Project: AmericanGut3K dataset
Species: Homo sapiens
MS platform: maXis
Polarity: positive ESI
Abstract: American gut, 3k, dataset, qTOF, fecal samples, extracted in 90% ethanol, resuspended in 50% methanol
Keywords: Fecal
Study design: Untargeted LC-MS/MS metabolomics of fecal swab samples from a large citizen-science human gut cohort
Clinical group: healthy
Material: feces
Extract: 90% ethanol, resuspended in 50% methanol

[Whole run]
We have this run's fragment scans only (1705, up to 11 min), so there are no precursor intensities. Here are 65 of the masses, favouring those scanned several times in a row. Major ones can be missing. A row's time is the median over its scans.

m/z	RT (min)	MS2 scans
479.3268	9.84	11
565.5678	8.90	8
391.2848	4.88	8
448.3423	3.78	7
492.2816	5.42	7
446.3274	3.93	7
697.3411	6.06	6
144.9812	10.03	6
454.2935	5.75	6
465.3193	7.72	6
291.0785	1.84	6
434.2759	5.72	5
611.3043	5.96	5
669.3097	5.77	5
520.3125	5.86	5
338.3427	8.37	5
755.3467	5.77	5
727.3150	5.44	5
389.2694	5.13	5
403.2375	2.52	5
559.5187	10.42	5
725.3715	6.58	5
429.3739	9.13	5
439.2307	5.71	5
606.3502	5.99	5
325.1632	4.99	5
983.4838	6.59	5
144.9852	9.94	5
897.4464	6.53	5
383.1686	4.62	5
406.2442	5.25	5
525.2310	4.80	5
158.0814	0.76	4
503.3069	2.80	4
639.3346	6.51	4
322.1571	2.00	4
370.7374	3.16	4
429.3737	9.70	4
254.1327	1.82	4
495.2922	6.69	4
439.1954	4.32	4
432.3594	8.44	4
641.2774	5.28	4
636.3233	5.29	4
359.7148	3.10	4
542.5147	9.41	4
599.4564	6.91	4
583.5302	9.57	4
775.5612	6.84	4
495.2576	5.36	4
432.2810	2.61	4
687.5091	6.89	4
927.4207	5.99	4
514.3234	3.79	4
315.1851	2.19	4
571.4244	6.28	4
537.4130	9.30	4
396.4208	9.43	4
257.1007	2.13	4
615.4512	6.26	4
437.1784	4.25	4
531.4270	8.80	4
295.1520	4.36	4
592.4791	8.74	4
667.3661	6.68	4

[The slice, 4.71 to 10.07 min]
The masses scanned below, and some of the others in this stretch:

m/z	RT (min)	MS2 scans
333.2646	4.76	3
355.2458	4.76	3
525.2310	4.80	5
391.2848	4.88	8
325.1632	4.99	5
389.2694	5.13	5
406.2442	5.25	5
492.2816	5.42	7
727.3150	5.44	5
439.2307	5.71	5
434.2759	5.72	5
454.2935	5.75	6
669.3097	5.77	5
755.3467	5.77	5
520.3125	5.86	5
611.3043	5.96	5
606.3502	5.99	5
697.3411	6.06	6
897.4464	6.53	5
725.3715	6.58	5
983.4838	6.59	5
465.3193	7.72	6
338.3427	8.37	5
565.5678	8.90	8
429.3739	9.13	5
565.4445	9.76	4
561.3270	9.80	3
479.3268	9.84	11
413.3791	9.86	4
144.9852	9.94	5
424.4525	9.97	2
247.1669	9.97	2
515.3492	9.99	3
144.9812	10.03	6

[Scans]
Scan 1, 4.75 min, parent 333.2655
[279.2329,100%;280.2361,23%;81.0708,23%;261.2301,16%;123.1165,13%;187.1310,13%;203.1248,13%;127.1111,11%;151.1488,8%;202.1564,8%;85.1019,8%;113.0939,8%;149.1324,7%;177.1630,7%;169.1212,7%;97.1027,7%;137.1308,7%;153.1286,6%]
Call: Ion C18H37O5+, likely [M+H]+ of C18H36O5; structure open. This scan alone may not settle the call. (p = 0.74).
Peak formulas, by exact mass: 279.2329: C18H31O2+ (loss of 3 H2O) | 177.1630: C13H21+ | 169.1212: C10H17O2+ | 151.1488: C11H19+ | 149.1324: C11H17+ | 127.1111: C8H15O+ | 123.1165: C9H15+ | 85.1019: C6H13+
Possible structures for C18H36O5 [M+H]+ (probability): Isophloionolic acid, O=C(O)CCCCCCCC(O)C(O)CCCCCCCCO (0.05) | 9,10,13-trihydroxystearic acid, CCCCCC(O)CCC(O)C(O)CCCCCCCC(=O)O (0.03) | 9,10,12-trihydroxyoctadecanoic acid, CCCCCCC(O)CC(O)C(O)CCCCCCCC(=O)O (0.03) | other (0.89)

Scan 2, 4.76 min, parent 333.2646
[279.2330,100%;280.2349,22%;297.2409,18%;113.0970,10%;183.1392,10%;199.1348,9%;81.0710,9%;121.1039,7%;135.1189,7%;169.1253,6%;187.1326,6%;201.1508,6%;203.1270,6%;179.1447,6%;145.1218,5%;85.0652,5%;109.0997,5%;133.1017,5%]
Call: Ion C18H37O5+, likely [M+H]+ of C18H36O5; structure open. This scan alone may not settle the call. (p = 0.76).
Peak formulas, by exact mass: 297.2409: C18H33O3+ (loss of 2 H2O) | 279.2330: C18H31O2+ (loss of 3 H2O) | 203.1270: C10H19O4+ | 187.1326: C10H19O3+ | 145.1218: C8H17O2+ | 85.0652: C5H9O+
Possible structures for C18H36O5 [M+H]+ (probability): Isophloionolic acid, O=C(O)CCCCCCCC(O)C(O)CCCCCCCCO (0.13) | 9,10,13-trihydroxystearic acid, CCCCCC(O)CCC(O)C(O)CCCCCCCC(=O)O (0.05) | 9,10,12-trihydroxyoctadecanoic acid, CCCCCCC(O)CC(O)C(O)CCCCCCCC(=O)O (0.04) | other (0.78)

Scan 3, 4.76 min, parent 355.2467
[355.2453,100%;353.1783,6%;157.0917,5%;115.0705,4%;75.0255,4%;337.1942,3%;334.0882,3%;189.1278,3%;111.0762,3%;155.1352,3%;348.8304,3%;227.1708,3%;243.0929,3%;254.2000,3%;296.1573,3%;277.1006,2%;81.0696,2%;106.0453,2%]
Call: Appears at about the same time as scan 1, and the two masses fit one molecule, C18H36O5, as [M+H]+ there and [M+Na]+ here. So this ion is probably C18H36NaO5+.

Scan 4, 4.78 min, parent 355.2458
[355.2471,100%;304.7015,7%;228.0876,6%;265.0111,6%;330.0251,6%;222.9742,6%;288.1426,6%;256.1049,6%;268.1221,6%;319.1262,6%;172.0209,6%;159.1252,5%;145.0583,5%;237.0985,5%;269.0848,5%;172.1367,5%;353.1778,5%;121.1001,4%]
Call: Comes out with scan 1, and the two masses fit one molecule, C18H36O5, as [M+H]+ there and [M+Na]+ here. The ion is then C18H36NaO5+.

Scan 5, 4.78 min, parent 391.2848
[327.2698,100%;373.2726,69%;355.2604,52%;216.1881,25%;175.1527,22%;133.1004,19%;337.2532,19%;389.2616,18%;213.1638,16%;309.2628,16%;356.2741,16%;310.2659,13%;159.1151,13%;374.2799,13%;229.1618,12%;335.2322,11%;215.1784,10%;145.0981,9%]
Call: Ion formula C24H39O4+; adduct and structure open. (p = 1.00).
Peak formulas, by exact mass: 374.2799: C24H38O3+• | 373.2726: C24H37O3+ (loss of H2O) | 355.2604: C24H35O2+ (loss of 2 H2O) | 337.2532: C24H33O+ (loss of 3 H2O) | 310.2659: C23H34+• | 216.1881: C16H24+• | 215.1784: C16H23+ | 213.1638: C16H21+

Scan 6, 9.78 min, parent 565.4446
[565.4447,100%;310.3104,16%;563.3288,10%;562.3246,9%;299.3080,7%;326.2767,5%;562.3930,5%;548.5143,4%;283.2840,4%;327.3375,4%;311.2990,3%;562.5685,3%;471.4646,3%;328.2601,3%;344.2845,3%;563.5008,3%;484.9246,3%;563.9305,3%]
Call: Best ion formula, uncertain: C32H62NaO6+. This ion alone may not settle the call.

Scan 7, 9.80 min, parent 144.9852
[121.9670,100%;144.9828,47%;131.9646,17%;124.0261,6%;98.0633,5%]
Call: Best ion formula, uncertain: C5H2N2NaS+. Some main peaks are unassigned, so the spectrum may be mixed.

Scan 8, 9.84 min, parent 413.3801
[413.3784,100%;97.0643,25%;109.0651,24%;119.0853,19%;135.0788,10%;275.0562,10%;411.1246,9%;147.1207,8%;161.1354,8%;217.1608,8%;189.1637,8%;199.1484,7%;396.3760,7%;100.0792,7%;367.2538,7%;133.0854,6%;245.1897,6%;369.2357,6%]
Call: Best ion formula, uncertain: C29H49O+. This scan alone may not settle the call.

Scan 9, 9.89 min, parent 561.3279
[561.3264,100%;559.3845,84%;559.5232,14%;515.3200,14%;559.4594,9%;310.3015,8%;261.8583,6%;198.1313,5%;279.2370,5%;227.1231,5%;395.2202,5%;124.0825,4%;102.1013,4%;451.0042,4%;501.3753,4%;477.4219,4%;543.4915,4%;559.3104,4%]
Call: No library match. No formula scored well. Precursor loses CH2O2 to 515.3200. By mass alone: 102.1013 C4H12N3+.

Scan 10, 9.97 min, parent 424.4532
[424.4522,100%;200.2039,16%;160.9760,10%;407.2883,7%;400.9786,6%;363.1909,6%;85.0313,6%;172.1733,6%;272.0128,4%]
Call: Best ion formula, uncertain: C28H58NO+. This scan alone may not settle the call.

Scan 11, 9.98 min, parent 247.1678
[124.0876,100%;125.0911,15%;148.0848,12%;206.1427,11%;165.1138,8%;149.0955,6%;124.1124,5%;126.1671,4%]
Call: Best ion formula, uncertain: C16H23O2+. This scan alone may not settle the call. (p = 0.75).
Peak formulas, by exact mass: 149.0955: C10H13O+ (loss of C6H10O)

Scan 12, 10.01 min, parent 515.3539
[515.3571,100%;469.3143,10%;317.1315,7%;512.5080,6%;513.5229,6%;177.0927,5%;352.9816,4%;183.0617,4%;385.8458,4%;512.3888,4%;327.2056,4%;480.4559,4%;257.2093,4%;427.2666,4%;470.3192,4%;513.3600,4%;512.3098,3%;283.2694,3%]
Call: Best ion formula, uncertain: C28H51O8+. This scan alone may not settle the call.

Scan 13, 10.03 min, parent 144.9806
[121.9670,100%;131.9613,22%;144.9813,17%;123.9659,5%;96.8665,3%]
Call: Reads as inorganic or metal-containing ion. (p = 0.80)

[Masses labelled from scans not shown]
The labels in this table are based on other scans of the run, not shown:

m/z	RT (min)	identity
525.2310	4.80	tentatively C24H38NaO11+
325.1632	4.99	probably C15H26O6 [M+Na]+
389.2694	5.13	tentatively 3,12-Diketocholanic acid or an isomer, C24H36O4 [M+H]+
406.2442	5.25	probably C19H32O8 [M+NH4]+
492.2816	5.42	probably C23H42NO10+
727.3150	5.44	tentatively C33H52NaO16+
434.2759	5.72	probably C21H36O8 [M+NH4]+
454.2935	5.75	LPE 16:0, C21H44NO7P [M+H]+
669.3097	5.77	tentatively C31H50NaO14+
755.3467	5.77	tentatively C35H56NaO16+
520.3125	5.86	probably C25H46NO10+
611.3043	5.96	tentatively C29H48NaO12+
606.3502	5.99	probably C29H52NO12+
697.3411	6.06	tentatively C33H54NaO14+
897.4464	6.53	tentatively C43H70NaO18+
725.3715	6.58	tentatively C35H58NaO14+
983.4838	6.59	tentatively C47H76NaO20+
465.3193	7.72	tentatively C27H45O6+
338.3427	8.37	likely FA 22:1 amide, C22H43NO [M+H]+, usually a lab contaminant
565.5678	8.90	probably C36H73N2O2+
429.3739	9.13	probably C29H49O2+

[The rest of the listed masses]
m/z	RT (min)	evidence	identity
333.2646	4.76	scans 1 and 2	probably C18H36O5 [M+H]+
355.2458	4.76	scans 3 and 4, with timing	probably [M+Na]+ of the molecule that gives 333.2646 (C18H36O5)
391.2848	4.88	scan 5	C24H39O4+
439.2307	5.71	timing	probably [M+Na]+ of the molecule that gives 434.2759 (C21H36O8)
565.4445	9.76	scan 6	tentatively C32H62NaO6+
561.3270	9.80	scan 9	unlabelled
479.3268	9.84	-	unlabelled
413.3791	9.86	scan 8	tentatively C29H49O+
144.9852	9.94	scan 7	tentatively C5H2N2NaS+ (the spectrum may be mixed)
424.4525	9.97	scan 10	tentatively C28H58NO+
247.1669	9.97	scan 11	tentatively C16H23O2+
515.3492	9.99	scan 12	tentatively C28H51O8+
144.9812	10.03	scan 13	probably an inorganic or metal-containing ion

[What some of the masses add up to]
- At 4.76 min, 2 masses probably come from one molecule, C18H36O5: 333.2646 [M+H]+ and 355.2458 [M+Na]+.
- At 5.72 min, 2 masses probably come from one molecule, C21H36O8: 434.2759 [M+NH4]+ and 439.2307 [M+Na]+.